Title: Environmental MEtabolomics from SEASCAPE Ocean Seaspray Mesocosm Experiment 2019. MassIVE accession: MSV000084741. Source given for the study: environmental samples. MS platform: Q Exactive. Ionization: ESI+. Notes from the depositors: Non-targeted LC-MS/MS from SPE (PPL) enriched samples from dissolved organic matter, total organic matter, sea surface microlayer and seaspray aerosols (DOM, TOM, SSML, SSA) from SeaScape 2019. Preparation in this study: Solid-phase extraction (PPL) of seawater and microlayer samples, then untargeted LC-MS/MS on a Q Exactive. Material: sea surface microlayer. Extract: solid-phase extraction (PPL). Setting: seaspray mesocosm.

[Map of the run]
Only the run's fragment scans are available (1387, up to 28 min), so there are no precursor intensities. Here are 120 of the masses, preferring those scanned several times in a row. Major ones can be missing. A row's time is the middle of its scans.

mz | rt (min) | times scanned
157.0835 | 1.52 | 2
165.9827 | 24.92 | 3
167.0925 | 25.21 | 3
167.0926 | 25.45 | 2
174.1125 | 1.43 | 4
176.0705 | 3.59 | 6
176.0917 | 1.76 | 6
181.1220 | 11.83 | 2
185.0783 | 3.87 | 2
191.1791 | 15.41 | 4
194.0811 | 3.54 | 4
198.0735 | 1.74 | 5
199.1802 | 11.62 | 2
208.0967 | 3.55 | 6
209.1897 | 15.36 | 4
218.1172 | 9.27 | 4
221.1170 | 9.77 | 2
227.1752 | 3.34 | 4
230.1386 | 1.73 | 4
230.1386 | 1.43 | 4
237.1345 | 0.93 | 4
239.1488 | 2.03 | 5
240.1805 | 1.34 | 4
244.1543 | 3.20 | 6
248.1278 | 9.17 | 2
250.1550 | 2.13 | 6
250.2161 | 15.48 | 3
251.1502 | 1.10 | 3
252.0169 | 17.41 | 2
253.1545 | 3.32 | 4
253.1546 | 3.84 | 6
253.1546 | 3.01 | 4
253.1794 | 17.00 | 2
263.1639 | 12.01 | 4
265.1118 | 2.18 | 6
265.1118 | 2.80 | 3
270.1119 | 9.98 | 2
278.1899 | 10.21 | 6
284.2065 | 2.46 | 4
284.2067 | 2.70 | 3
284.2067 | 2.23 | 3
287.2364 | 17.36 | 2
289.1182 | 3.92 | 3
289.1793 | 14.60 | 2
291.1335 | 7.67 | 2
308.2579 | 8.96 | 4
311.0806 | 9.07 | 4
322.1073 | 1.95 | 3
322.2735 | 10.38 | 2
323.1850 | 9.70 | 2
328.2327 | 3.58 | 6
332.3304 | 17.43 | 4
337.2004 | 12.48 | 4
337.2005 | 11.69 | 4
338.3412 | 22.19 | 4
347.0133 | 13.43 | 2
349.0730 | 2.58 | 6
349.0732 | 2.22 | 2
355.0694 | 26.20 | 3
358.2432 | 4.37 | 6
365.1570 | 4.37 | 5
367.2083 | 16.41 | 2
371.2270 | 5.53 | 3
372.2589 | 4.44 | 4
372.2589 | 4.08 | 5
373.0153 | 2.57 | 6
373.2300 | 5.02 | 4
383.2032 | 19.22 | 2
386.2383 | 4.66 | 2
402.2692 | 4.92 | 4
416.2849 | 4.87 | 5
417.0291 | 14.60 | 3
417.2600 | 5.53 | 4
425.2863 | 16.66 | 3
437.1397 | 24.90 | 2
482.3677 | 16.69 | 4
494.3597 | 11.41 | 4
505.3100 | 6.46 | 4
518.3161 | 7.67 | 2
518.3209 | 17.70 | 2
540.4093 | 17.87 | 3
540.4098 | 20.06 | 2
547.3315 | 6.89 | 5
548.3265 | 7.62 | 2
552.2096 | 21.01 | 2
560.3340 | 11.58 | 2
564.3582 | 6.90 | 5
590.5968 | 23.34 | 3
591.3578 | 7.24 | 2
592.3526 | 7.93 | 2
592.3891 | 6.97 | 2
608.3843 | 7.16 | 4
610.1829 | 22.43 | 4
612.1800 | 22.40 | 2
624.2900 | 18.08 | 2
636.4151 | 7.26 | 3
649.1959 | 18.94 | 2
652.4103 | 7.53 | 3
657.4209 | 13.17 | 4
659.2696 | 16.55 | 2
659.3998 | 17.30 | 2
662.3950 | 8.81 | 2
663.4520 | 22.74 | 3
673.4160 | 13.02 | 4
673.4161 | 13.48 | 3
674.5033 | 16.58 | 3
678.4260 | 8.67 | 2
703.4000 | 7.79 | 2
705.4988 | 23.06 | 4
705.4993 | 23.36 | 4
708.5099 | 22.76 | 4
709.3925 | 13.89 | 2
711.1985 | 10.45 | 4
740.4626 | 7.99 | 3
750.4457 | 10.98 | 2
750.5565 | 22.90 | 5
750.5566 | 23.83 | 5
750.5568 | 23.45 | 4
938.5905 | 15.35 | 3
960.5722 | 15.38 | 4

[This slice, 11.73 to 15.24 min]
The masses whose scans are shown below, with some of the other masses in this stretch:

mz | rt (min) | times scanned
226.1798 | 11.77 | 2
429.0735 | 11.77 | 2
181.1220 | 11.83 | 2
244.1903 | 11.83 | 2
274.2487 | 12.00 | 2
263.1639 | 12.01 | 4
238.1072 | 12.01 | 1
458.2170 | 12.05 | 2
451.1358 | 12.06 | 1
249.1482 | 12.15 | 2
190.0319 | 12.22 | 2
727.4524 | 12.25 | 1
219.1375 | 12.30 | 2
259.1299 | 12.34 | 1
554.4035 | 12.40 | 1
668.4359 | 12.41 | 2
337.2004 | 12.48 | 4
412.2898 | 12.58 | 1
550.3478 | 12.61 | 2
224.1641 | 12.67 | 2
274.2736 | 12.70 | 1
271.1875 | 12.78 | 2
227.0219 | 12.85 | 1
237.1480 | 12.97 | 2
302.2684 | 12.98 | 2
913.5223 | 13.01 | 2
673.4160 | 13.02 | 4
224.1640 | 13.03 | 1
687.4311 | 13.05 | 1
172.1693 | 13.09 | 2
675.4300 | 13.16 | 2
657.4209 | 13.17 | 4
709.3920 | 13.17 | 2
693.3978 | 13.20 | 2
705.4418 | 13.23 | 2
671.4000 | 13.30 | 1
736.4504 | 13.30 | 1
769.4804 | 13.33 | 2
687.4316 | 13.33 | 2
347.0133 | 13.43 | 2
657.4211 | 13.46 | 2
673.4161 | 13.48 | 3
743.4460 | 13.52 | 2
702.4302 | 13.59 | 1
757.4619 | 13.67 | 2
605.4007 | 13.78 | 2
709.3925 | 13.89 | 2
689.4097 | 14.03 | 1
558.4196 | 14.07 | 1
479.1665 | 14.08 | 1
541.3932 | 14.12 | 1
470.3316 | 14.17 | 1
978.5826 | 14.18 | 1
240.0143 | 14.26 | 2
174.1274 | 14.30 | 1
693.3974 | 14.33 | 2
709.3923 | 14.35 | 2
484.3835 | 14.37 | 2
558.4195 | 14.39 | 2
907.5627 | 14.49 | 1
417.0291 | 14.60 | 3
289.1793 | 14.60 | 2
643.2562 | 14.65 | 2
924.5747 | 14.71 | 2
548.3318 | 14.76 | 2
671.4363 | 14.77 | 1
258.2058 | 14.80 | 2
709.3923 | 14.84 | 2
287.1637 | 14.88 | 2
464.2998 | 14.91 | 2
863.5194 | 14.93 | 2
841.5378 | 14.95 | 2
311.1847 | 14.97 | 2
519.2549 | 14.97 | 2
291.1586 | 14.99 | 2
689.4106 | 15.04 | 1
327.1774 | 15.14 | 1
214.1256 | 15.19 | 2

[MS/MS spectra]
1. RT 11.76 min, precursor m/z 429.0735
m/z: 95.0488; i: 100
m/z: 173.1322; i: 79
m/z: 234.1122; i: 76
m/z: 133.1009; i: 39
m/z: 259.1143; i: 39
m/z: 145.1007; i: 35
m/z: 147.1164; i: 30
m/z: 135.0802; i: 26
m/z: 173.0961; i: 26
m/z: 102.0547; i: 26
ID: Fragments with one fitting formula: 173.1322 C13H17+, 147.1164 C11H15+, 145.1007 C11H13+, 135.0802 C9H11O+, 133.1009 C10H13+, 102.0547 C4H8NO2+, 95.0488 C6H7O+.

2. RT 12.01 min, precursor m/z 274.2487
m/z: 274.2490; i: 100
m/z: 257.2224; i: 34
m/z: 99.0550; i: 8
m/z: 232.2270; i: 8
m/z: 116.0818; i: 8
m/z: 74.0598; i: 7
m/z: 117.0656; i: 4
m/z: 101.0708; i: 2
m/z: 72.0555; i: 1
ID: Likely formula C14H31N3O2 ([M+H]+, ion C14H32N3O2+). Confidence 1.00.
Possible structures for C14H31N3O2 [M+H]+ (probability): 2-(3-decoxy-2-hydroxypropyl)guanidine, CCCCCCCCCCOCC(O)CN=C(N)N (0.48); none of these (0.52)
Fragment ions: 74.0598 C3H8NO+; 99.0550 C4H7N2O+; 101.0708 C4H9N2O+; 116.0818 C4H10N3O+; 117.0656 C4H9N2O2+; 232.2270 C13H30NO2+ (CH2N2 lost); 257.2224 C14H29N2O2+ (NH3 lost); 274.2490 precursor

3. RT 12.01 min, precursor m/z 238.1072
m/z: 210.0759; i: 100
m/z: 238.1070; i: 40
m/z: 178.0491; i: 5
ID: Likely formula C12H15NO4 ([M+H]+, ion C12H16NO4+). Confidence 0.79.
Fragment ions: 178.0491 C9H8NO3+ (C3H8O lost); 210.0759 C10H12NO4+ (C2H4 lost); 238.1070 precursor

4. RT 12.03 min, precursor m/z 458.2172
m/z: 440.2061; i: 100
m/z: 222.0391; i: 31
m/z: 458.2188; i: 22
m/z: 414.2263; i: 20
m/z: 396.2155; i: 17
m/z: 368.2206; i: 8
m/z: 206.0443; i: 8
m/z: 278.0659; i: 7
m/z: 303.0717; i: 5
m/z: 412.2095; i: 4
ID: Likely formula C25H31NO7 ([M+H]+, ion C25H32NO7+). Confidence 0.76.
Possible structures for C25H31NO7 [M+H]+ (probability): Thallusin, CC1(C)CCCC2(C)C1CCC1(C)OC(C(=O)O)=C(c3ccc(C(=O)O)nc3C(=O)O)CC12 (0.34); none of these (0.66)
Fragment ions: 206.0443 C10H8NO4+; 222.0391 C10H8NO5+; 278.0659 C13H12NO6+; 368.2206 C23H30NO3+ (C2H2O4 lost); 396.2155 C24H30NO4+ (CH2O3 lost); 412.2095 C24H30NO5+ (CH2O2 lost); 414.2263 C24H32NO5+ (CO2 lost); 440.2061 C25H30NO6+ (H2O lost); 458.2188 precursor

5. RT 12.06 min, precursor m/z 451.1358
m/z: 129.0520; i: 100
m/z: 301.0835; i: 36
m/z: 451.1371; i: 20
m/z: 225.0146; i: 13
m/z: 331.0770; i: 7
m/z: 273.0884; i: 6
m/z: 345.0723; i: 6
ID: Likely formula C23H24O8 ([M+Na]+, ion C23H24NaO8+). Confidence 0.96.
Fragment ions: 129.0520 C4H10NaO3+; 225.0146 C11H6NaO4+; 273.0884 C17H14NaO2+; 301.0835 C18H14NaO3+; 331.0770 C15H16NaO7+; 345.0723 C19H14NaO5+; 451.1371 precursor

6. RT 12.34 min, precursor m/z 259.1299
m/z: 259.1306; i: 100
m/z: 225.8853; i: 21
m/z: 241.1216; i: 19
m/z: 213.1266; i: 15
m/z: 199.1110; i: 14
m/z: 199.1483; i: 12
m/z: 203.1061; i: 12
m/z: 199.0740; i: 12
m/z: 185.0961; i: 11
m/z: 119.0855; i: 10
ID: Ion formula C14H20NaO3+; adduct and structure open. Another ion of the same compound would help confirm this.

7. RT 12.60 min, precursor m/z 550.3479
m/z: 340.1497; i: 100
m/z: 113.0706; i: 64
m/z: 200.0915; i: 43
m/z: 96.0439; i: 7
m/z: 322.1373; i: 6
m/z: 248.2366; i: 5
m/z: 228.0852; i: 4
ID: Candidate ion formulas, none certain: C29H48N3O7+ 0.34. Fragments with one fitting formula: 113.0706 C5H9N2O+, 96.0439 C5H6NO+.

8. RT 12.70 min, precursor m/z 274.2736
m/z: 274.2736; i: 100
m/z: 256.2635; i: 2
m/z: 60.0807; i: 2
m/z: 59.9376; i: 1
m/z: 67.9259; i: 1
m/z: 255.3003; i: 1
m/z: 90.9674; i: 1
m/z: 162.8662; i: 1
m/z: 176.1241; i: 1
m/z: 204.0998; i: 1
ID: Ion formula C16H36NO2+; adduct and structure open.

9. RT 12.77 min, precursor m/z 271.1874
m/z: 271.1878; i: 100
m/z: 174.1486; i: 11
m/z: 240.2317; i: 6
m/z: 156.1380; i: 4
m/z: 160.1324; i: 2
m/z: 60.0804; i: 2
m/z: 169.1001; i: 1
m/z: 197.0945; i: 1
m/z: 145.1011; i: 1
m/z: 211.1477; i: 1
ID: Fragments with one fitting formula: 60.0804 C3H10N+.

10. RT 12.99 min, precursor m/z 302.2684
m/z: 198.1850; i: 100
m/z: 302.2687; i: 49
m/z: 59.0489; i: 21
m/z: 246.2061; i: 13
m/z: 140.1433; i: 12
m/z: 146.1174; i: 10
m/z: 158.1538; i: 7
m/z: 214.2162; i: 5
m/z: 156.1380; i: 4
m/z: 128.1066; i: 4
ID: Ion formula C17H36NO3+; adduct and structure open. Confidence 0.93.
Fragment ions: 59.0489 C3H7O+; 128.1066 C7H14NO+; 140.1433 C9H18N+; 146.1174 C7H16NO2+; 156.1380 C9H18NO+; 158.1538 C9H20NO+; 198.1850 C12H24NO+; 214.2162 C13H28NO+ (C4H8O2 lost); 246.2061 C13H28NO3+ (C4H8 lost); 302.2687 precursor

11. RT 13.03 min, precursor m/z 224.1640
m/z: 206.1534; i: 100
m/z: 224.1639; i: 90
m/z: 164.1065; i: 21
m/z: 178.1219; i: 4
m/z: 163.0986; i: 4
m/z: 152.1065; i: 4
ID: Likely formula C13H21NO2 ([M+H]+, ion C13H22NO2+). Confidence 0.86.
Fragment ions: 152.1065 C9H14NO+ (C4H8O lost); 164.1065 C10H14NO+ (C3H8O lost); 178.1219 C11H16NO+ (C2H6O lost); 206.1534 C13H20NO+ (H2O lost); 224.1639 precursor

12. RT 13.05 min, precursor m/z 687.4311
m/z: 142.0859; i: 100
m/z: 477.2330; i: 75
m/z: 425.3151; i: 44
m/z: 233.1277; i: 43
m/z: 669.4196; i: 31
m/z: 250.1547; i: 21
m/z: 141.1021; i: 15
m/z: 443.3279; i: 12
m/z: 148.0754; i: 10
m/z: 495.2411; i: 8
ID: Mass differences fit H2O to 669.4196. Fragments with one fitting formula: 142.0859 C7H12NO2+, 141.1021 C7H13N2O+.

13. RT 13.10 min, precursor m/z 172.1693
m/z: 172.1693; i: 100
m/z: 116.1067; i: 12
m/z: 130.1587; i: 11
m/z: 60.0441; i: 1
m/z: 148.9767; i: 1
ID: Likely formula C10H21NO ([M+H]+, ion C10H22NO+). Confidence 0.98.
Possible structures for C10H21NO [M+H]+ (probability): N,N-Dibutylacetamide, CCCCN(CCCC)C(C)=O (0.17); none of these (0.83)
Fragment ions: 60.0441 C2H6NO+; 116.1067 C6H14NO+ (C4H8 lost); 130.1587 C8H20N+ (C2H2O lost); 172.1693 precursor

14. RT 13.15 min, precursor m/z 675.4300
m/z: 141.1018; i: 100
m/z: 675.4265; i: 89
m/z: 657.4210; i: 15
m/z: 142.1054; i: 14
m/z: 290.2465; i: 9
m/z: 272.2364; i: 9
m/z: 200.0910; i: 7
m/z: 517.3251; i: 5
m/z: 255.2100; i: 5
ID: Candidate ion formulas, none certain: C36H59N4O8+ 0.13. Fragments with one fitting formula: 141.1018 C7H13N2O+.

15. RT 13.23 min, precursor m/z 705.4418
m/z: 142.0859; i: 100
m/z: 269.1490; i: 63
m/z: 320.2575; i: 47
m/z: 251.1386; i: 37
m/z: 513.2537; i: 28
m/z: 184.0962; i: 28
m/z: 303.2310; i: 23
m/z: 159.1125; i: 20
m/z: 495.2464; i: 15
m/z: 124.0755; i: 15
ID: Candidate ion formulas, none certain: C37H61N4O9+ 0.14. Fragments with one fitting formula: 159.1125 C7H15N2O2+, 142.0859 C7H12NO2+, 124.0755 C7H10NO+.

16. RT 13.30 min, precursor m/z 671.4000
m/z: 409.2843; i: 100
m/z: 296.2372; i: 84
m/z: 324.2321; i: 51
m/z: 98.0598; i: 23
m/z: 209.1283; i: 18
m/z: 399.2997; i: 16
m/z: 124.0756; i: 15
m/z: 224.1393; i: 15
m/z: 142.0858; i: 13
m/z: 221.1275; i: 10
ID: Fragments with one fitting formula: 142.0858 C7H12NO2+, 124.0756 C7H10NO+, 98.0598 C5H8NO+.

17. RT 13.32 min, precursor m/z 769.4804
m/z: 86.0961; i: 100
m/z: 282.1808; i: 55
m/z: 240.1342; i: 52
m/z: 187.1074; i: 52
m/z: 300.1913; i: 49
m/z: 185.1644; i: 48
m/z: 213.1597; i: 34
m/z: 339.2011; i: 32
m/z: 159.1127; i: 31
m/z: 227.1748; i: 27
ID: Likely formula C36H64N8O10 ([M+H]+, ion C36H65N8O10+). Confidence 0.94.
Fragment ions: 86.0961 C5H12N+; 159.1127 C7H15N2O2+; 185.1644 C10H21N2O+; 187.1074 C8H15N2O3+; 213.1597 C11H21N2O2+; 227.1748 C12H23N2O2+; 240.1342 C11H18N3O3+; 282.1808 C14H24N3O3+

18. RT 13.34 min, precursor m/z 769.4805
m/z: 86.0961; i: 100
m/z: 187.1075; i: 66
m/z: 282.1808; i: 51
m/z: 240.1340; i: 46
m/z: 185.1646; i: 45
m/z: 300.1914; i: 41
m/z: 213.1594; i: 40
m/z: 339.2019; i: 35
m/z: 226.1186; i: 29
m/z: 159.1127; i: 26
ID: Likely formula C36H64N8O10 ([M+H]+, ion C36H65N8O10+). Confidence 0.94.
Fragment ions: 86.0961 C5H12N+; 159.1127 C7H15N2O2+; 185.1646 C10H21N2O+; 187.1075 C8H15N2O3+; 213.1594 C11H21N2O2+; 226.1186 C10H16N3O3+; 240.1340 C11H18N3O3+; 282.1808 C14H24N3O3+; 339.2019 C16H27N4O4+

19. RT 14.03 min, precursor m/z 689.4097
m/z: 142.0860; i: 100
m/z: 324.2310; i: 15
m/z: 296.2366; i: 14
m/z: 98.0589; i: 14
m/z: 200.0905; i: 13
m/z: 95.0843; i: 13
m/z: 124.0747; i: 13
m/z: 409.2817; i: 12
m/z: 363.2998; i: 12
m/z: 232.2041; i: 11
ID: Fragments with one fitting formula: 142.0860 C7H12NO2+.

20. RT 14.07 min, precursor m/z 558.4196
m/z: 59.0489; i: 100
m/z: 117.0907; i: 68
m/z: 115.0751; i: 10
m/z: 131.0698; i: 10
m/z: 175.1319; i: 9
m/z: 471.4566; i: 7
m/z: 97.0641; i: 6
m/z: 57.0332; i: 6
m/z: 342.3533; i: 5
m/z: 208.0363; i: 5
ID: Best structure, with high confidence: PPG (9), CC(O)COC(C)COC(C)COC(C)COC(C)COC(C)COC(C)COC(C)COC(C)CO (C27H56O10, [M+NH4]+). Confidence 0.94.
Possible structures for C27H56O10 [M+NH4]+ (probability): PPG (9), CC(O)COC(C)COC(C)COC(C)COC(C)COC(C)COC(C)COC(C)COC(C)CO (0.94); none of these (0.06)
Fragment ions: 57.0332 C3H5O+; 59.0489 C3H7O+; 97.0641 C6H9O+; 115.0751 C6H11O2+; 117.0907 C6H13O2+; 131.0698 C6H11O3+; 175.1319 C9H19O3+

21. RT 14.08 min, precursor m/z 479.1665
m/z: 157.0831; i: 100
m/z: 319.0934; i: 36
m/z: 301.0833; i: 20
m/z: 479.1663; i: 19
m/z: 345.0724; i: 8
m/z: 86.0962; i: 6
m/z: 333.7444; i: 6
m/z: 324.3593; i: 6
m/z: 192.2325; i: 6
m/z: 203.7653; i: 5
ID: Fragments with one fitting formula: 86.0962 C5H12N+.

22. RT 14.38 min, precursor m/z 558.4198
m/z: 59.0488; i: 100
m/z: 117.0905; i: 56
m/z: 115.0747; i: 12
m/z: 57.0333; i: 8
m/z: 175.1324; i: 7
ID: Best structure, with high confidence: PPG (9), CC(O)COC(C)COC(C)COC(C)COC(C)COC(C)COC(C)COC(C)COC(C)CO (C27H56O10, [M+NH4]+). Confidence 0.96.
Possible structures for C27H56O10 [M+NH4]+ (probability): PPG (9), CC(O)COC(C)COC(C)COC(C)COC(C)COC(C)COC(C)COC(C)COC(C)CO (0.96); none of these (0.04)
Fragment ions: 57.0333 C3H5O+; 59.0488 C3H7O+; 115.0747 C6H11O2+; 117.0905 C6H13O2+; 175.1324 C9H19O3+

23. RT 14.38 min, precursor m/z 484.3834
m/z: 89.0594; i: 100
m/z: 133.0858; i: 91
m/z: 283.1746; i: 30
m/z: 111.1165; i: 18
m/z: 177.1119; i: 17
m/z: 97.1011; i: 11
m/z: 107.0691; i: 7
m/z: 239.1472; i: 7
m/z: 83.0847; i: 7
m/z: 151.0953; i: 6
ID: Likely formula C24H50O8 ([M+NH4]+, ion C24H54NO8+). Confidence 0.97.
Possible structures for C24H50O8 [M+NH4]+ (probability): OCCCCCCCCCCCCOCCOCCOCCOCCOCCOCCO (0.26); CCCCCCCCCCC(O)COCCOCCOCCOCCOCCOCCO (0.06); none of these (0.68)
Fragment ions: 83.0847 C6H11+; 89.0594 C4H9O2+; 97.1011 C7H13+; 107.0691 C4H11O3+; 111.1165 C8H15+; 133.0858 C6H13O3+; 151.0953 C6H15O4+; 177.1119 C8H17O4+; 283.1746 C12H27O7+

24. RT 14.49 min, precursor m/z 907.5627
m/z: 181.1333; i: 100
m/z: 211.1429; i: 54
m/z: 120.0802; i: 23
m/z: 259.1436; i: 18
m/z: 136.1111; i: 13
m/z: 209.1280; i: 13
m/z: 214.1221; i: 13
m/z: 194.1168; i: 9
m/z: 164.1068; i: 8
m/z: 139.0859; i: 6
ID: Fragments with one fitting formula: 164.1068 C10H14NO+, 139.0859 C7H11N2O+, 120.0802 C8H10N+. Commonly read as 120.0802 (phenylalanine immonium), though other structures fit.

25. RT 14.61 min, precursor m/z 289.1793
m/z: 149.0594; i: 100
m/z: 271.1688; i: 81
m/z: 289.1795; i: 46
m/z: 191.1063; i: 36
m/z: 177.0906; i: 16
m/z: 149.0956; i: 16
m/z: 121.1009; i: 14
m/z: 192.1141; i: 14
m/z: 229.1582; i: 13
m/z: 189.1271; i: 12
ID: Ion formula C18H25O3+; adduct and structure open. Confidence 1.00.
Fragment ions: 121.1009 C9H13+; 149.0594 C9H9O2+; 149.0956 C10H13O+; 177.0906 C11H13O2+; 189.1271 C13H17O+; 191.1063 C12H15O2+ (C6H10O lost); 192.1141 C12H16O2+•; 229.1582 C16H21O+ (C2H4O2 lost); 271.1688 C18H23O2+ (H2O lost); 289.1795 precursor

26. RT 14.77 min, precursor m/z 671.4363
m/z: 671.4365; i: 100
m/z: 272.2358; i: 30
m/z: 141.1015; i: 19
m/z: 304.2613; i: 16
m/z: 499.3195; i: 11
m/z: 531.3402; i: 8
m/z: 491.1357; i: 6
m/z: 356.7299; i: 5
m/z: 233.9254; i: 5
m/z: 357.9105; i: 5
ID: Fragments with one fitting formula: 141.1015 C7H13N2O+.

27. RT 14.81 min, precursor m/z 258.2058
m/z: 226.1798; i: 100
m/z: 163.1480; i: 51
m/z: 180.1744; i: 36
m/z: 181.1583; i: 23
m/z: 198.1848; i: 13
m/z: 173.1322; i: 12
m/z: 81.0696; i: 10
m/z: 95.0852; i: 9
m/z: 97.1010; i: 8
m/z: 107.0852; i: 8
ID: Likely formula C14H27NO3 ([M+H]+, ion C14H28NO3+). Confidence 0.99.
Possible structures for C14H27NO3 [M+H]+ (probability): COC(=O)CCCCCCCCCCCC(N)=O (in silico) (0.09); 14-amino-14-oxotetradecanoic acid, NC(=O)CCCCCCCCCCCCC(=O)O (in silico) (0.03); none of these (0.88)
Fragment ions: 81.0696 C6H9+; 95.0852 C7H11+; 97.1010 C7H13+; 107.0852 C8H11+; 163.1480 C12H19+; 173.1322 C13H17+; 180.1744 C12H22N+ (C2H6O3 lost); 181.1583 C12H21O+ (C2H7NO2 lost); 198.1848 C12H24NO+ (C2H4O2 lost); 226.1798 C13H24NO2+ (CH4O lost)

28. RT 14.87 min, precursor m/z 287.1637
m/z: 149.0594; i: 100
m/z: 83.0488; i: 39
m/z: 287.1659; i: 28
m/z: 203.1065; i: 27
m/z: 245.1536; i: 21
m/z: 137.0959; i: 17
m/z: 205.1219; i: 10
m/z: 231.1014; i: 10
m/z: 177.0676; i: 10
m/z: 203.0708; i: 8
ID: Ion formula C18H23O3+; adduct and structure open. Confidence 1.00.
Fragment ions: 83.0488 C5H7O+; 137.0959 C9H13O+; 149.0594 C9H9O2+; 203.1065 C13H15O2+ (C5H8O lost); 205.1219 C13H17O2+ (C5H6O lost); 231.1014 C14H15O3+ (C4H8 lost); 245.1536 C16H21O2+ (C2H2O lost); 287.1659 precursor

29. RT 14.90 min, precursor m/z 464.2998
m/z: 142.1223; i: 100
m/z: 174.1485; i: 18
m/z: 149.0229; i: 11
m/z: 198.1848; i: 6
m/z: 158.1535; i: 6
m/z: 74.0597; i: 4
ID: Tentative composition C26H42NO6+. Confidence 0.71.
Fragment ions: 74.0597 C3H8NO+; 142.1223 C8H16NO+; 149.0229 C8H5O3+; 158.1535 C9H20NO+; 174.1485 C9H20NO2+; 198.1848 C12H24NO+

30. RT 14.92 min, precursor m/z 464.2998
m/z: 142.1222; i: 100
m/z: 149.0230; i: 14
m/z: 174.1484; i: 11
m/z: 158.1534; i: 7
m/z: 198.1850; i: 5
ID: Tentative composition C26H42NO6+. Confidence 0.71.
Fragment ions: 142.1222 C8H16NO+; 149.0230 C8H5O3+; 158.1534 C9H20NO+; 174.1484 C9H20NO2+; 198.1850 C12H24NO+

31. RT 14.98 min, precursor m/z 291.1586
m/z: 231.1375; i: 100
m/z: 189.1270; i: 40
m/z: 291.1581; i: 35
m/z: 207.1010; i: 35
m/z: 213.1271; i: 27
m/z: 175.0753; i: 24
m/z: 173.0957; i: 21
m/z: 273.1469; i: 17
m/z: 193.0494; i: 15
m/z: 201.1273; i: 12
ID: Ion formula C17H23O4+; adduct and structure open. Confidence 0.99.
Fragment ions: 173.0957 C12H13O+; 175.0753 C11H11O2+; 189.1270 C13H17O+; 193.0494 C10H9O4+ (C7H14 lost); 201.1273 C14H17O+ (C3H6O3 lost); 207.1010 C12H15O3+ (C5H8O lost); 213.1271 C15H17O+ (C2H6O3 lost); 231.1375 C15H19O2+ (C2H4O2 lost); 273.1469 C17H21O3+ (H2O lost); 291.1581 precursor

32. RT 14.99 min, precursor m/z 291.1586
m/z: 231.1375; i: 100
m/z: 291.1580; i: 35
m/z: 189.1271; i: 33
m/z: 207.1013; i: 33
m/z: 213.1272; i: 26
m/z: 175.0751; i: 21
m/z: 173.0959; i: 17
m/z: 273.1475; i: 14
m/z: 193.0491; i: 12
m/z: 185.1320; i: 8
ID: Ion formula C17H23O4+; adduct and structure open. Confidence 0.99.
Fragment ions: 173.0959 C12H13O+; 175.0751 C11H11O2+; 185.1320 C14H17+; 189.1271 C13H17O+; 193.0491 C10H9O4+ (C7H14 lost); 207.1013 C12H15O3+ (C5H8O lost); 213.1272 C15H17O+ (C2H6O3 lost); 231.1375 C15H19O2+ (C2H4O2 lost); 273.1475 C17H21O3+ (H2O lost); 291.1580 precursor

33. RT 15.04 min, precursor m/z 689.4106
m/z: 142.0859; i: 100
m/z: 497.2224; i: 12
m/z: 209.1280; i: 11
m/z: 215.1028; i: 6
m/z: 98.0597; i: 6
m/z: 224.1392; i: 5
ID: Fragments with one fitting formula: 142.0859 C7H12NO2+, 98.0597 C5H8NO+.

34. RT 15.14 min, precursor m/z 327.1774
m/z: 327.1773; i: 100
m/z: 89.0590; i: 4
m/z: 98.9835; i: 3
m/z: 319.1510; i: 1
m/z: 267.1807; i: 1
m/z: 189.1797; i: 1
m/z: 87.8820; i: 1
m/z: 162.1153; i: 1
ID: Tentative composition C15H28NaO6+. Another ion of the same compound would help confirm this. Confidence 0.74.
Fragment ions: 89.0590 C4H9O2+; 327.1773 precursor

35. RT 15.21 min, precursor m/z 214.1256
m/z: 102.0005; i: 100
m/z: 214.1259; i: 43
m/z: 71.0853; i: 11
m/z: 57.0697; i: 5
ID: Best structure, with high confidence: Octhilinone, CCCCCCCCn1sccc1=O (C11H19NOS, [M+H]+). Confidence 0.97.
Possible structures for C11H19NOS [M+H]+ (probability): Octhilinone, CCCCCCCCn1sccc1=O (0.97); none of these (0.03)
Fragment ions: 57.0697 C4H9+; 71.0853 C5H11+; 102.0005 C3H4NOS+; 214.1259 precursor

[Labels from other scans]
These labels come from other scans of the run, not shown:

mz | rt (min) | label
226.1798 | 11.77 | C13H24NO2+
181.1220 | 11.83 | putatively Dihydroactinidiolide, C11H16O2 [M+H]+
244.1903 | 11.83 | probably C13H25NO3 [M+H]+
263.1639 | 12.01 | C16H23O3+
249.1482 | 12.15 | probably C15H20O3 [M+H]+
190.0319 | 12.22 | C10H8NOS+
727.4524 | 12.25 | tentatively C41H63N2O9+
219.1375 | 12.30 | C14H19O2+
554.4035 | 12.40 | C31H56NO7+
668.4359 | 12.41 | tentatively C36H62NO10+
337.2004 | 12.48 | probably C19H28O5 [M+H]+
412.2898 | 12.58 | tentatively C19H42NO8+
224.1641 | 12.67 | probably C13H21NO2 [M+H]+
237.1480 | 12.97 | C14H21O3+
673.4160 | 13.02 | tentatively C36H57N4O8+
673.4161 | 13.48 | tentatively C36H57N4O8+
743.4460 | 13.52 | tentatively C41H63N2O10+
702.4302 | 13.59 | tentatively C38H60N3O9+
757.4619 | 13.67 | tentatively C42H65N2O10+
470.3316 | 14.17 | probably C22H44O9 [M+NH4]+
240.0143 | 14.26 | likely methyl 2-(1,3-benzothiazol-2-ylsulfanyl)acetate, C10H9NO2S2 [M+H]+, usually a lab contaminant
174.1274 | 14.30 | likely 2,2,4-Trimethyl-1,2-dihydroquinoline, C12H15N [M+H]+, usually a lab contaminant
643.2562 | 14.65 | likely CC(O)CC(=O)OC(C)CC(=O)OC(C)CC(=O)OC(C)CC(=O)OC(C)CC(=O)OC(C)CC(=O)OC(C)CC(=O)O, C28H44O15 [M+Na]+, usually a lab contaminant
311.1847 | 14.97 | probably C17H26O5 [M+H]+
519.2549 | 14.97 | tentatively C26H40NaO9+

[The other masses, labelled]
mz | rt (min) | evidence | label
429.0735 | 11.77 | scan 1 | no label
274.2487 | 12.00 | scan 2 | probably C14H31N3O2 [M+H]+
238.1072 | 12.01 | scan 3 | probably C12H15NO4 [M+H]+
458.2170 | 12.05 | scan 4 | probably C25H31NO7 [M+H]+
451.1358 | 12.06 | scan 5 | probably C23H24O8 [M+Na]+
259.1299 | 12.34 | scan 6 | probably C14H20NaO3+
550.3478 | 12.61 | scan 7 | no label
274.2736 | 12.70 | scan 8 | probably C16H36NO2+
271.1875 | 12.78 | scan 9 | no label
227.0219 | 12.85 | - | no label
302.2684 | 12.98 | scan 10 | C17H36NO3+
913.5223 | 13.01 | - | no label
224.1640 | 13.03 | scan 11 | probably C13H21NO2 [M+H]+
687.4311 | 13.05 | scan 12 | no label
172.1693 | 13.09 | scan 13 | probably C10H21NO [M+H]+
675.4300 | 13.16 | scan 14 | no label
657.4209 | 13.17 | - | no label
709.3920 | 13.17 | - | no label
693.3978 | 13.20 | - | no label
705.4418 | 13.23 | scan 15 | no label
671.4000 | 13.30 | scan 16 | no label
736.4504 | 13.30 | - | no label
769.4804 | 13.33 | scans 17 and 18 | probably C36H64N8O10 [M+H]+
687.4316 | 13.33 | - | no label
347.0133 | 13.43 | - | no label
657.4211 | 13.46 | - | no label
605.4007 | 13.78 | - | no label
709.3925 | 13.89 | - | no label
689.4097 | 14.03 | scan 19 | no label
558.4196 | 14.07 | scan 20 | PPG (9), C27H56O10 [M+NH4]+, usually a lab contaminant
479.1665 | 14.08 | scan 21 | no label
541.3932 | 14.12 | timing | probably [M+H]+ of the molecule that gives 558.4196 (PPG (9)), usually a lab contaminant
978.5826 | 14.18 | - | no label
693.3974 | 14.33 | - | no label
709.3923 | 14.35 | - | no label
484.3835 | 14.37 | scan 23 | probably C24H50O8 [M+NH4]+
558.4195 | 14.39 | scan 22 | PPG (9), C27H56O10 [M+NH4]+, usually a lab contaminant
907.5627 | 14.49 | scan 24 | no label
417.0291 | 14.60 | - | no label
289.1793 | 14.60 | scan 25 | C18H25O3+
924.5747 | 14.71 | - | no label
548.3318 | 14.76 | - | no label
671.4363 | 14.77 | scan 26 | no label
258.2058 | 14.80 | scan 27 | probably C14H27NO3 [M+H]+
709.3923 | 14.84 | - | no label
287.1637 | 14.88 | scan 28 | C18H23O3+
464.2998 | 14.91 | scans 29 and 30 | tentatively C26H42NO6+
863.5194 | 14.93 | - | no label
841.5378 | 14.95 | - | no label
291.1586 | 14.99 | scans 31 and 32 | C17H23O4+
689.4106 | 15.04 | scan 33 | no label
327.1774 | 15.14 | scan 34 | tentatively C15H28NaO6+
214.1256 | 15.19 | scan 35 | Octhilinone, C11H19NOS [M+H]+, usually a lab contaminant

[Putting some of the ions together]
- At 14.07 min, 2 masses probably come from one molecule, PPG (9) (C27H56O10), usually a lab contaminant: 558.4196 [M+NH4]+ and 541.3932 [M+H]+.